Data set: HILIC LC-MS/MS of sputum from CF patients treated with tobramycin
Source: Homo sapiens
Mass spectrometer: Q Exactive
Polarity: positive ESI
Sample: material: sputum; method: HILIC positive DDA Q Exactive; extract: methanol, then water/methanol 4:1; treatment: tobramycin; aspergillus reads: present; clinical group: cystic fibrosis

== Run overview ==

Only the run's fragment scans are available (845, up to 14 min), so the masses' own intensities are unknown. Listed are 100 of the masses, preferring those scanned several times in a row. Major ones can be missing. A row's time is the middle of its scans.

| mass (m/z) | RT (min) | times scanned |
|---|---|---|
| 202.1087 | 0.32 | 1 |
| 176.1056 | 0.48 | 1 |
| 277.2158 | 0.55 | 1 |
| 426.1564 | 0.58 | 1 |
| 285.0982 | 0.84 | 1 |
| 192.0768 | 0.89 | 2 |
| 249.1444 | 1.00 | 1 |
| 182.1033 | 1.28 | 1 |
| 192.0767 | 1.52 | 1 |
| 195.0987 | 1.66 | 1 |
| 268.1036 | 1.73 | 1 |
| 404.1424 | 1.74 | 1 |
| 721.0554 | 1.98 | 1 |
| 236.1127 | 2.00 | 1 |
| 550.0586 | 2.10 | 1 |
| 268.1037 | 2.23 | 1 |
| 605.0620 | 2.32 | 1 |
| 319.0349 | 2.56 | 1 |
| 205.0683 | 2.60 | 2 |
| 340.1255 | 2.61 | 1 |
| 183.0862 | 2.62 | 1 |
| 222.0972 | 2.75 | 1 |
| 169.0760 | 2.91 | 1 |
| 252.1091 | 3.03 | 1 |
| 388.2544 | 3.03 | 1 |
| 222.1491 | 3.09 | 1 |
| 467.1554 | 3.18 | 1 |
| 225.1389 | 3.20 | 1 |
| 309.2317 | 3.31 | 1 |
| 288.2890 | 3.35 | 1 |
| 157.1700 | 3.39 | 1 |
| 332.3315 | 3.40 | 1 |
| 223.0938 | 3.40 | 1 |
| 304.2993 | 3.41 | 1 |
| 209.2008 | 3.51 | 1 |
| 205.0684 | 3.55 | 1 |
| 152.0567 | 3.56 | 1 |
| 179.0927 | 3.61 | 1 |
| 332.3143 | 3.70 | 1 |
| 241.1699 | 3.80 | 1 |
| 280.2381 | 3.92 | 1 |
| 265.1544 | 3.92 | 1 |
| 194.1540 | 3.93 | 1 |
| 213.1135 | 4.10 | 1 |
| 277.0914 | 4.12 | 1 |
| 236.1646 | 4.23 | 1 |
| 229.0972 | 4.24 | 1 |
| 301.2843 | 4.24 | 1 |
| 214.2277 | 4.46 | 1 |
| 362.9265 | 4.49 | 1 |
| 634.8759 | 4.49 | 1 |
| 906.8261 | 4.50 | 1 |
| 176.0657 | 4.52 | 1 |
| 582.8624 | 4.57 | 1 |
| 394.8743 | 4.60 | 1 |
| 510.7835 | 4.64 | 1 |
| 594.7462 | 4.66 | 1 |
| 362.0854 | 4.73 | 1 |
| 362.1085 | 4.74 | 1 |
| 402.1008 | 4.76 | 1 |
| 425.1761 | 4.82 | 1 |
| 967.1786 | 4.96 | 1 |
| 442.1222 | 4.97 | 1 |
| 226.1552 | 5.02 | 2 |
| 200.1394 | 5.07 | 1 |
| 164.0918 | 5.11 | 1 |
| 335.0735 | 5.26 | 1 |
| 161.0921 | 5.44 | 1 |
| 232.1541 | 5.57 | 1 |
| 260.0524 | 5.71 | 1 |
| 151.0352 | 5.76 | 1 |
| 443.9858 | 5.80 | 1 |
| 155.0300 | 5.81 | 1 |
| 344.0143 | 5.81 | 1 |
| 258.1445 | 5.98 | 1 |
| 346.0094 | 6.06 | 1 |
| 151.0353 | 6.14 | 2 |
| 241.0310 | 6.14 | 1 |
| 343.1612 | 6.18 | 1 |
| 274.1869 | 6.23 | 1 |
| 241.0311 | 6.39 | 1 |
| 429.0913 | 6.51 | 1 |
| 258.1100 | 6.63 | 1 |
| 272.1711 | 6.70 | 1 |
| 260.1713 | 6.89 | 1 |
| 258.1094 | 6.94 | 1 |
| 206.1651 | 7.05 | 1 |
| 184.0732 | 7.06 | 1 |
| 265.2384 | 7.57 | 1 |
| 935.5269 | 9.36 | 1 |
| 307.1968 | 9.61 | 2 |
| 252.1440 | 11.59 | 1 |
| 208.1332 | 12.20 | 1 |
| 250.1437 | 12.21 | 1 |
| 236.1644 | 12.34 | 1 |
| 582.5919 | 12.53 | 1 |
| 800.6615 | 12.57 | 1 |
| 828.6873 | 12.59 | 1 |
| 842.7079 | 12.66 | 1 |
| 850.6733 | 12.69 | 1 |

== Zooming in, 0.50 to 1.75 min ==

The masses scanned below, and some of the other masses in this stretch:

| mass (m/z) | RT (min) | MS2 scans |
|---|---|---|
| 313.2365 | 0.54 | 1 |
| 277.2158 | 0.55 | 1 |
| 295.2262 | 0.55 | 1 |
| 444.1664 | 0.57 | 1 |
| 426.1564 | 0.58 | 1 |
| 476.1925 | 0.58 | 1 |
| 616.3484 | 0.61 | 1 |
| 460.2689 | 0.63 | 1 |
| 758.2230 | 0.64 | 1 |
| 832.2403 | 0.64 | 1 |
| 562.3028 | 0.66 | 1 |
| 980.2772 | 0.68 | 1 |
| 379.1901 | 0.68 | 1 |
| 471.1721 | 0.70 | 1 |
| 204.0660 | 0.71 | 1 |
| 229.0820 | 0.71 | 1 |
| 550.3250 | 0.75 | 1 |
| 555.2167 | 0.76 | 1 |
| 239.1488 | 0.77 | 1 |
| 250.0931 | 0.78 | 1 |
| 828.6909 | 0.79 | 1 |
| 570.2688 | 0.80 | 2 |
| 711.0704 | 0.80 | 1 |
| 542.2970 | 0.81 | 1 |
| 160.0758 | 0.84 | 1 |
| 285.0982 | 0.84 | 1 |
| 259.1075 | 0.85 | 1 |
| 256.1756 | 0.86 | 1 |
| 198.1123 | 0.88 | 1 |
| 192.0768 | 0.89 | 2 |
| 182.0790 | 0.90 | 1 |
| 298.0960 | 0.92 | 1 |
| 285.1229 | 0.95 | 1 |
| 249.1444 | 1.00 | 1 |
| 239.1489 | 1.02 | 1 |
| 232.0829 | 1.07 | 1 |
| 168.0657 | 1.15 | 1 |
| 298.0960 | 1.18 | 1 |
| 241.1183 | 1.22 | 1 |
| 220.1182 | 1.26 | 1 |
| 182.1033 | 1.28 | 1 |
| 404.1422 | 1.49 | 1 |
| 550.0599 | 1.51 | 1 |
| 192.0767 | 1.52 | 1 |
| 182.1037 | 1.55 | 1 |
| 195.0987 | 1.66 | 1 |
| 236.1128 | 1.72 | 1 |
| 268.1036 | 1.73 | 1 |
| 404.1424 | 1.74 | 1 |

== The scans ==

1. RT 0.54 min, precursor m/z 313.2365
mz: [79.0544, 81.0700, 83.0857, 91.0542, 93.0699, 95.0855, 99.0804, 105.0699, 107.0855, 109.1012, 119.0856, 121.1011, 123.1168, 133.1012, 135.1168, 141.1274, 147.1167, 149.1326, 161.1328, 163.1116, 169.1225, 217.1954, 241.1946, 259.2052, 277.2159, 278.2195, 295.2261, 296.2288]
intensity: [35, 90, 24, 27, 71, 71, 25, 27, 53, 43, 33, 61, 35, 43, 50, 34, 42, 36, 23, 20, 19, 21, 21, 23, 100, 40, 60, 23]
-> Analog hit: FA 18:2;O3 | [M+H-H2O]+ | delta +2.0157 | +H2. (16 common, 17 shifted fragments) Ion formula C18H33O4+. The formula is firmer than the structure.
Peak formulas, by exact mass: 79.0544 C6H7+; 81.0700 C6H9+; 83.0857 C6H11+; 91.0542 C7H7+; 93.0699 C7H9+; 95.0855 C7H11+; 99.0804 C6H11O+; 105.0699 C8H9+; 107.0855 C8H11+; 109.1012 C8H13+; 119.0856 C9H11+; 121.1011 C9H13+; 123.1168 C9H15+; 133.1012 C10H13+; 135.1168 C10H15+; 147.1167 C11H15+; 149.1326 C11H17+; 161.1328 C12H17+; 163.1116 C11H15O+; 241.1946 C18H25+; 259.2052 C18H27O+ loss of 3 H2O; 277.2159 C18H29O2+ loss of 2 H2O; 295.2261 C18H31O3+ loss of H2O

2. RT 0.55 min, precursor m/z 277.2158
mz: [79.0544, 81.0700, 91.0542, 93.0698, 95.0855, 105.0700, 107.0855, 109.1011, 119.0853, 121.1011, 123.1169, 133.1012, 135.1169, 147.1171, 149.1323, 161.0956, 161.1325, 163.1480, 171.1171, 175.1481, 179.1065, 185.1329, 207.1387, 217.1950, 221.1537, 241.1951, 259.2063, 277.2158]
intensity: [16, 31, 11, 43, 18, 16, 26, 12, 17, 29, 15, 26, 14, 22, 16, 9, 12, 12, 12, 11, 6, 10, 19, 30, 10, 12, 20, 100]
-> Ion formula C18H29O2+; adduct and structure open. (p = 1.00). Class: Fatty Acyls.
Peak formulas, by exact mass: 79.0544 C6H7+; 81.0700 C6H9+; 91.0542 C7H7+; 93.0698 C7H9+; 95.0855 C7H11+; 105.0700 C8H9+; 107.0855 C8H11+; 109.1011 C8H13+; 119.0853 C9H11+; 121.1011 C9H13+; 123.1169 C9H15+; 133.1012 C10H13+; 135.1169 C10H15+; 147.1171 C11H15+; 149.1323 C11H17+; 161.0956 C11H13O+; 161.1325 C12H17+; 163.1480 C12H19+; 175.1481 C13H19+; 179.1065 C11H15O2+ loss of C7H14; 207.1387 C13H19O2+ loss of C5H10; 217.1950 C16H25+ loss of C2H4O2; 221.1537 C14H21O2+ loss of C4H8; 241.1951 C18H25+ loss of 2 H2O; 259.2063 C18H27O+ loss of H2O; 277.2158 C18H29O2+ precursor

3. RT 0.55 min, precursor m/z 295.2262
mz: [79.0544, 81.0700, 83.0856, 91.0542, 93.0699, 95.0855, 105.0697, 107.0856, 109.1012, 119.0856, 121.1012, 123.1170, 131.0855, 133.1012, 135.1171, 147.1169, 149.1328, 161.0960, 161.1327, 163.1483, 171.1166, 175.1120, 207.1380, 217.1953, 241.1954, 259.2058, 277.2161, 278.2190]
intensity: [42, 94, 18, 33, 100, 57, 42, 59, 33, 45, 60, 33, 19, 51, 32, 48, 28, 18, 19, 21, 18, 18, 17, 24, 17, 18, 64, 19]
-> Ion formula C18H31O3+; adduct and structure open. (p = 1.00).
Peak formulas, by exact mass: 79.0544 C6H7+; 81.0700 C6H9+; 83.0856 C6H11+; 91.0542 C7H7+; 93.0699 C7H9+; 95.0855 C7H11+; 105.0697 C8H9+; 107.0856 C8H11+; 109.1012 C8H13+; 119.0856 C9H11+; 121.1012 C9H13+; 123.1170 C9H15+; 131.0855 C10H11+; 133.1012 C10H13+; 135.1171 C10H15+; 147.1169 C11H15+; 149.1328 C11H17+; 161.0960 C11H13O+; 161.1327 C12H17+; 163.1483 C12H19+; 207.1380 C13H19O2+ loss of C5H12O; 217.1953 C16H25+ loss of C2H6O3; 241.1954 C18H25+ loss of 3 H2O; 259.2058 C18H27O+ loss of 2 H2O; 277.2161 C18H29O2+ loss of H2O

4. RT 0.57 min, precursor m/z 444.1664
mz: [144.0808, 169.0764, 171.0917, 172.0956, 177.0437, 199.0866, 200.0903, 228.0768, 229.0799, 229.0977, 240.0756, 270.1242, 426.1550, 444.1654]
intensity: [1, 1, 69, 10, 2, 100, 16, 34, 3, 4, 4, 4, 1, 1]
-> Level 3: C24H21N5O4 | [M+H]+ | BRD-K35234321-001-01-9 or isomer | CC1C(=O)N2c3ccccc3C3(O)CC4C(=O)NC(C)(c5nc6ccccc6c(=O)n54)N1C23. Class: Organoheterocyclic compounds > Diazanaphthalenes.
Peak formulas, by exact mass: 144.0808 C10H10N+; 169.0764 C11H9N2+; 171.0917 C11H11N2+; 199.0866 C12H11N2O+; 228.0768 C12H10N3O2+; 426.1550 C24H20N5O3+ loss of H2O; 444.1654 C24H22N5O4+ precursor

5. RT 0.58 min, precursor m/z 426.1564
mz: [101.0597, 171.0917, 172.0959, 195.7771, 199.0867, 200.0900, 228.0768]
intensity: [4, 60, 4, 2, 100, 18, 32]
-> Appears at about the same time as scan 4, and the two masses fit one molecule, C24H21N5O4, as [M+H]+ there and [M+H-H2O]+ here. So this ion is probably C24H20N5O3+.
Peak formulas, by exact mass: 101.0597 C5H9O2+; 171.0917 C11H11N2+; 199.0867 C12H11N2O+; 228.0768 C12H10N3O2+

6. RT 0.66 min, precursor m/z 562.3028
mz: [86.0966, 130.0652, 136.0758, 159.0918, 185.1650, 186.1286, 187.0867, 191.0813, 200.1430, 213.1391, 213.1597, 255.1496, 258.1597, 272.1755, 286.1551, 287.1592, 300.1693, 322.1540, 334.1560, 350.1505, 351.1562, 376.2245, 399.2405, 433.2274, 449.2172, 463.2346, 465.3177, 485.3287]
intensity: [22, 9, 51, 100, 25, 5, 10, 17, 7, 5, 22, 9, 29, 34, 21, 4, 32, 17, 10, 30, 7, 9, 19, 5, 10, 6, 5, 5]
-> Ion C31H40N5O5+, likely [M+H]+ of C31H39N5O5; structure open. (p = 0.97). Class: Carboxylic acids and derivatives.
Peak formulas, by exact mass: 86.0966 C5H12N+; 130.0652 C9H8N+; 136.0758 C8H10NO+; 159.0918 C10H11N2+; 185.1650 C10H21N2O+; 186.1286 C13H16N+; 187.0867 C11H11N2O+; 191.0813 C10H11N2O2+; 200.1430 C14H18N+; 213.1391 C14H17N2+; 213.1597 C11H21N2O2+; 255.1496 C16H19N2O+; 258.1597 C15H20N3O+; 272.1755 C16H22N3O+; 286.1551 C16H20N3O2+; 322.1540 C19H20N3O2+; 334.1560 C20H20N3O2+; 350.1505 C20H20N3O3+; 433.2274 C30H29N2O+; 449.2172 C25H29N4O4+; 463.2346 C26H31N4O4+ loss of C5H9NO

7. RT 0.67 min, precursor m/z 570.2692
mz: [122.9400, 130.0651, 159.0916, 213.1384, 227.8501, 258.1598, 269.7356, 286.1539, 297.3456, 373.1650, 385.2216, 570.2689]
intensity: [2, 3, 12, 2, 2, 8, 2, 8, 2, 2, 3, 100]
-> By mass alone: 159.0916 C10H11N2+, 130.0651 C9H8N+. Possible markers: 159.0916 (tryptophan immonium), 130.0651 (indole methylene). No confident formula. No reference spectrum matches.

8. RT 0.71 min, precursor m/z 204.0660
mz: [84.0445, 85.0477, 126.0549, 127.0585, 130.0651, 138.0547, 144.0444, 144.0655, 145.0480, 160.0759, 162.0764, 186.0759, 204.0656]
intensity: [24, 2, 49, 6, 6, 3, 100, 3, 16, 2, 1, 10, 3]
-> Ion C11H10NO3+, likely [M+H]+ of C11H9NO3; structure open. (p = 0.98). Class: Indoles and derivatives.
Possible structures for C11H9NO3 [M+H]+ (probability): 3-(1H-indol-3-yl)-3-oxopropanoic acid, O=C(O)CC(=O)c1c[nH]c2ccccc12 0.06; COC(=O)C(=O)c1c[nH]c2ccccc12 0.05; other 0.89
Peak formulas, by exact mass: 84.0445 C4H6NO+; 130.0651 C9H8N+ loss of C2H2O3; 144.0444 C9H6NO+ loss of C2H4O2; 204.0656 C11H10NO3+ precursor

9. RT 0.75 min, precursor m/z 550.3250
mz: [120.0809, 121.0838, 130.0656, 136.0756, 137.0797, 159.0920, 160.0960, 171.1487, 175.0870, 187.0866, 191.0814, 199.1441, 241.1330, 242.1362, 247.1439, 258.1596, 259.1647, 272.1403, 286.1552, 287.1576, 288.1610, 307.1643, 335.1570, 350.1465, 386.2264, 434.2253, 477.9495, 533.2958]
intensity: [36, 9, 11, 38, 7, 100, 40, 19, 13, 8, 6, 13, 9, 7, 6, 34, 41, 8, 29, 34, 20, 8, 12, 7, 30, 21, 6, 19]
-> By mass alone: 159.0920 C10H11N2+, 136.0756 C8H10NO+, 130.0656 C9H8N+, 120.0809 C8H10N+. Possible markers: 159.0920 (tryptophan immonium), 136.0756 (tyrosine immonium), 120.0809 (phenylalanine immonium). No confident formula. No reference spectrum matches.

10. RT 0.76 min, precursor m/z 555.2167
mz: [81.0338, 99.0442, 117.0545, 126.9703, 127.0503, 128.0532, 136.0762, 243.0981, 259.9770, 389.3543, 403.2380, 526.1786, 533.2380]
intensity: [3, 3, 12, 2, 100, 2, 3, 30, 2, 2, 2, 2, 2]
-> By mass alone: 127.0503 C5H7N2O2+, 117.0545 C5H9O3+. No confident formula. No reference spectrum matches.

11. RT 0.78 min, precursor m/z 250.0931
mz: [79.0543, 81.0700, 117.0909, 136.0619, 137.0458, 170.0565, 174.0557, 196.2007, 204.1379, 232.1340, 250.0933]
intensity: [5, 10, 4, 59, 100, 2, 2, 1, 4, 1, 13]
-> Tentative composition C10H12N5O3+. (p = 0.65).
Possible structures (probability): Adenosine, Nc1ncnc2c1ncn2C1OC(CO)C(O)C1O as [M+H-H2O]+ 0.12; 5-oxo-5-(7H-purin-6-ylamino)pentanoic acid, O=C(O)CCCC(=O)Nc1ncnc2nc[nH]c12 as [M+H]+ 0.07; Nc1ncnc2c1ncn2C1OC(CO)=CC1O as [M+H]+ 0.05; Nc1ncnc2c1ncn2C1C=C(O)C(CO)O1 as [M+H]+ (in silico) 0.04; other 0.72
Peak formulas, by exact mass: 79.0543 C6H7+; 81.0700 C6H9+; 136.0619 C5H6N5+; 137.0458 C5H5N4O+; 250.0933 C10H12N5O3+ precursor

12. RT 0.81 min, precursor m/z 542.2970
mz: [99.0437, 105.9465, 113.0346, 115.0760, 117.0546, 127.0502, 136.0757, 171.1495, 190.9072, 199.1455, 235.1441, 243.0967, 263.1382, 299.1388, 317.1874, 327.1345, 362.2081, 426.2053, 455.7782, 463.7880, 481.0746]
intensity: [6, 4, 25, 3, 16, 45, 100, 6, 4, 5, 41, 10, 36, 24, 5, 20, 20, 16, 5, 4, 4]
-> Tentative composition C28H40N5O6+. (p = 0.73).
Peak formulas, by exact mass: 99.0437 C5H7O2+; 113.0346 C4H5N2O2+; 117.0546 C5H9O3+; 127.0502 C5H7N2O2+; 136.0757 C8H10NO+; 171.1495 C9H19N2O+; 235.1441 C13H19N2O2+; 243.0967 C10H15N2O5+; 263.1382 C14H19N2O3+; 299.1388 C17H19N2O3+; 327.1345 C18H19N2O4+; 362.2081 C19H28N3O4+

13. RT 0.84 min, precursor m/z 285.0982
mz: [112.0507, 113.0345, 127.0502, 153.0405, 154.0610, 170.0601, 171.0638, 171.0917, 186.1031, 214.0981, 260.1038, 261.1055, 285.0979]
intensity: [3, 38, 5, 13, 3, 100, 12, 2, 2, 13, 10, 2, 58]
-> C14H13N4O3+ fits the precursor's mass; [M+H]+ of C14H12N4O3. Structure not assigned.
Peak formulas, by exact mass: 113.0345 C4H5N2O2+; 127.0502 C5H7N2O2+; 153.0405 C5H5N4O2+; 170.0601 C11H8NO+; 214.0981 C12H12N3O+ loss of C2HNO2; 285.0979 C14H13N4O3+ precursor

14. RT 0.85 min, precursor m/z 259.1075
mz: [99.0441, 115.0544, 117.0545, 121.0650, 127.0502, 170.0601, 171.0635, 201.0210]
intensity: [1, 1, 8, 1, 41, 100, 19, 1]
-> Tentative composition C14H15N2O3+. (p = 0.86).
Possible structures for C14H14N2O3 [M+H]+ (probability): CC(NC(=O)C=Cc1c[nH]c2ccccc12)C(=O)O (in silico) 0.12; CC(NC(=O)C=Cc1cc2ccccc2[nH]1)C(=O)O (in silico) 0.06; other 0.82
Peak formulas, by exact mass: 117.0545 C5H9O3+; 127.0502 C5H7N2O2+; 170.0601 C11H8NO+ loss of C3H7NO2

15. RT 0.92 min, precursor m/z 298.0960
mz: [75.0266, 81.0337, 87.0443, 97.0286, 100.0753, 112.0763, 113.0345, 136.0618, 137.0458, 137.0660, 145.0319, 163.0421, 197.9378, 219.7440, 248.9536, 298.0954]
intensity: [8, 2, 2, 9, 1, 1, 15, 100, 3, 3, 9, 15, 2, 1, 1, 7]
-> C11H15N5O3S, seen as [M+H]+. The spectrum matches 5'-methylthioadenosine, CSCC1OC(n2cnc3c(N)ncnc32)C(O)C1O (MSI level 2).
Peak formulas, by exact mass: 75.0266 C3H7S+; 97.0286 C5H5O2+; 136.0618 C5H6N5+ protonated adenine; 145.0319 C6H9O2S+; 163.0421 C6H11O3S+ (piece *C1OC(CSC)C(O)C1O); 298.0954 C11H16N5O3S+ precursor

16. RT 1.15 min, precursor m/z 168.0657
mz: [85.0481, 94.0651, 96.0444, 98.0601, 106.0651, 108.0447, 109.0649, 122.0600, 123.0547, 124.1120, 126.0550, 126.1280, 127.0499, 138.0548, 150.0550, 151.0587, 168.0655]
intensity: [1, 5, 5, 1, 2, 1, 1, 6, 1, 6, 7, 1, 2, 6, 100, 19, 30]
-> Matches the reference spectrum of Pyridoxal. Formula C8H9NO3, ion [M+H]+, structure Cc1ncc(CO)c(C=O)c1O.
Peak formulas, by exact mass: 94.0651 C6H8N+ loss of C2H2O3; 106.0651 C7H8N+ loss of CH2O3; 122.0600 C7H8NO+ loss of CH2O2; 150.0550 C8H8NO2+ loss of H2O; 168.0655 C8H10NO3+ precursor

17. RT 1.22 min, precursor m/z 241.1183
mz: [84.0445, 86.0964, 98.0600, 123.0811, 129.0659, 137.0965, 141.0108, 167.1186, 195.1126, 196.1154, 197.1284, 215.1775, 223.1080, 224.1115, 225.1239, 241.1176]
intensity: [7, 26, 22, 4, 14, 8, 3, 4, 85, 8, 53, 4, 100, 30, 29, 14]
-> Ion C11H17N2O4+, likely [M+H]+ of C11H16N2O4; structure open. (p = 0.94).
Peak formulas, by exact mass: 84.0445 C4H6NO+; 86.0964 C5H12N+; 98.0600 C5H8NO+; 123.0811 C8H11O+; 129.0659 C5H9N2O2+; 137.0965 C9H13O+; 195.1126 C10H15N2O2+ loss of CH2O2; 197.1284 C10H17N2O2+ loss of CO2; 223.1080 C11H15N2O3+ loss of H2O; 241.1176 C11H17N2O4+ precursor

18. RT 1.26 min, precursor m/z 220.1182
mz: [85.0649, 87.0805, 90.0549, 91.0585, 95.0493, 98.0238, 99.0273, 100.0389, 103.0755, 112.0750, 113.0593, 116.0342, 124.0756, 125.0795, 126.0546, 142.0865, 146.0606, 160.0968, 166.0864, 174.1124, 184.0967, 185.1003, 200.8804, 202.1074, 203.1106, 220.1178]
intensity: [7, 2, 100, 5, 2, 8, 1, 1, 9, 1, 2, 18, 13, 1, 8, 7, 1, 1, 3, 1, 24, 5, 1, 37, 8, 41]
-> C9H17NO5, seen as [M+H]+. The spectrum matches pantothenic acid, CC(C)(CO)C(O)C(=O)NCCC(=O)O (MSI level 2). Stereochemistry is not determined.
Peak formulas, by exact mass: 85.0649 C5H9O+; 87.0805 C5H11O+; 90.0549 C3H8NO2+; 95.0493 C6H7O+; 98.0238 C4H4NO2+; 100.0389 C4H6NO2+; 103.0755 C5H11O2+ (piece *C(O)C(C)(C)CO); 113.0593 C6H9O2+; 116.0342 C4H6NO3+ (piece *C(=O)NCCC(=O)O); 124.0756 C7H10NO+; 142.0865 C7H12NO2+ loss of C2H6O3; 160.0968 C7H14NO3+ (piece *CNC(=O)C(O)C(C)(C)CO); 166.0864 C9H12NO2+ loss of 3 H2O; 174.1124 C8H16NO3+ loss of CH2O2; 184.0967 C9H14NO3+ loss of 2 H2O; 202.1074 C9H16NO4+ loss of H2O; 220.1178 C9H18NO5+ precursor

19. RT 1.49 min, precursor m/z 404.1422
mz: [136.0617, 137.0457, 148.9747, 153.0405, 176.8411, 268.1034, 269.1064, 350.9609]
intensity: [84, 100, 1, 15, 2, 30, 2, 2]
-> By mass alone: 137.0457 C5H5N4O+, 136.0617 C5H6N5+. Possible markers: 136.0617 (protonated adenine). Ranked ion formulas (unconfirmed): C15H26N5O4S2+, score 0.24; C15H18N9O5+, score 0.23; C14H22N5O9+, score 0.09. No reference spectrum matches.

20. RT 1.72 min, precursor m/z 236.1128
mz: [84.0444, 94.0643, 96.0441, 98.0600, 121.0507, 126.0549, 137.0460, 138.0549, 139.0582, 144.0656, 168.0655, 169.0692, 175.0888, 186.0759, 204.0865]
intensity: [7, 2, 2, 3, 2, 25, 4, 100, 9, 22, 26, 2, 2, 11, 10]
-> C9H17NO6, seen as [M+H]+. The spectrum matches Methyl 2-acetamido-2-deoxy-beta-D-glucopyranoside, COC1OC(CO)C(O)C(O)C1NC(C)=O (MSI level 2). (Organic oxygen compounds > Organooxygen compounds).
Peak formulas, by exact mass: 84.0444 C4H6NO+; 96.0441 C5H6NO+; 126.0549 C6H8NO2+; 138.0549 C7H8NO2+; 144.0656 C6H10NO3+ loss of C3H8O3; 168.0655 C8H10NO3+; 186.0759 C8H12NO4+; 204.0865 C8H14NO5+ HexNAc oxonium

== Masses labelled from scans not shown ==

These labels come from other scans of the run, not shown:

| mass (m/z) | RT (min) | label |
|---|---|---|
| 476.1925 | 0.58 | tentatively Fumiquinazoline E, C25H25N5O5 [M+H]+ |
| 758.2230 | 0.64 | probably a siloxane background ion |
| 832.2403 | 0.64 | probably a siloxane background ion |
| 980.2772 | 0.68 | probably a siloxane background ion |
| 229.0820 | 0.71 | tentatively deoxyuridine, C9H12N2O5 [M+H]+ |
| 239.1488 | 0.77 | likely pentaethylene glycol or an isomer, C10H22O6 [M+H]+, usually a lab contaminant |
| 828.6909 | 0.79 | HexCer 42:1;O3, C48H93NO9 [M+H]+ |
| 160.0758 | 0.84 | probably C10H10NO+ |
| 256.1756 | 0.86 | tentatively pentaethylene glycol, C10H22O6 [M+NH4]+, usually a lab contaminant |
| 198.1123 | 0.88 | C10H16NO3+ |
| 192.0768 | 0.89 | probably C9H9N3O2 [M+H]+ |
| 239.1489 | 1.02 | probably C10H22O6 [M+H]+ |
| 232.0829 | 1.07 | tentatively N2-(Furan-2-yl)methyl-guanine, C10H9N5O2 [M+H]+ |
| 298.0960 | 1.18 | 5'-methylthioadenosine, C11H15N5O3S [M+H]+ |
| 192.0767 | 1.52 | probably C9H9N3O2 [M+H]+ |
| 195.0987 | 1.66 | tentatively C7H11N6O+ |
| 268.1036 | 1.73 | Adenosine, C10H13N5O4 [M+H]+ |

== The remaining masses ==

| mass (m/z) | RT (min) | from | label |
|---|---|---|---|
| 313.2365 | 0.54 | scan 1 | C18H33O4+ |
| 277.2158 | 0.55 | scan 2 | C18H29O2+ |
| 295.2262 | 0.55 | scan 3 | C18H31O3+ |
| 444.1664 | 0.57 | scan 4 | tentatively BRD-K35234321-001-01-9 or an isomer, C24H21N5O4 [M+H]+ |
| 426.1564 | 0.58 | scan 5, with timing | probably [M+H-H2O]+ of the molecule that gives 444.1664 (tentatively BRD-K35234321-001-01-9 or an isomer) |
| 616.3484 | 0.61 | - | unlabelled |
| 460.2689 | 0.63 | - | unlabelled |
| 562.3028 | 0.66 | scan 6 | probably C31H39N5O5 [M+H]+ |
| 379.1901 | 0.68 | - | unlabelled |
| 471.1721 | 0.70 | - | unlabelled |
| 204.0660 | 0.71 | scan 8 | probably C11H9NO3 [M+H]+ |
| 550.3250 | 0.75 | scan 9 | unlabelled |
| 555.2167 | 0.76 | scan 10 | unlabelled |
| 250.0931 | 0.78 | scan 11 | tentatively C10H12N5O3+ |
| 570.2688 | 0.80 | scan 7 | unlabelled |
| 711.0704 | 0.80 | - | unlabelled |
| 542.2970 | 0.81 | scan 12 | tentatively C28H40N5O6+ |
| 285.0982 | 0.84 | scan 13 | probably C14H12N4O3 [M+H]+ |
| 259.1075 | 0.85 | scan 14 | tentatively C14H15N2O3+ |
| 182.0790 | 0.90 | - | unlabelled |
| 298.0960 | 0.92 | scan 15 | putatively 5'-methylthioadenosine, C11H15N5O3S [M+H]+ |
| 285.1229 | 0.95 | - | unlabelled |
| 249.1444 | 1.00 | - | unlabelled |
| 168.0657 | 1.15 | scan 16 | putatively Pyridoxal, C8H9NO3 [M+H]+ |
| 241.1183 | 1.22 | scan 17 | probably C11H16N2O4 [M+H]+ |
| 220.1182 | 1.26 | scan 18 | putatively pantothenic acid, C9H17NO5 [M+H]+ |
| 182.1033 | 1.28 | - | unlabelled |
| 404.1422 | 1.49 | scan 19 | unlabelled |
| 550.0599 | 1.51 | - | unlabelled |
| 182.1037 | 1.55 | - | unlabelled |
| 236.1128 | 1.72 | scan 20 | putatively Methyl 2-acetamido-2-deoxy-beta-D-glucopyranoside, C9H17NO6 [M+H]+ |
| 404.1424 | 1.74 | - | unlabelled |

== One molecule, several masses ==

- At 0.57 min, 2 masses probably come from one molecule, tentatively BRD-K35234321-001-01-9 or an isomer (C24H21N5O4): 444.1664 [M+H]+ and 426.1564 [M+H-H2O]+.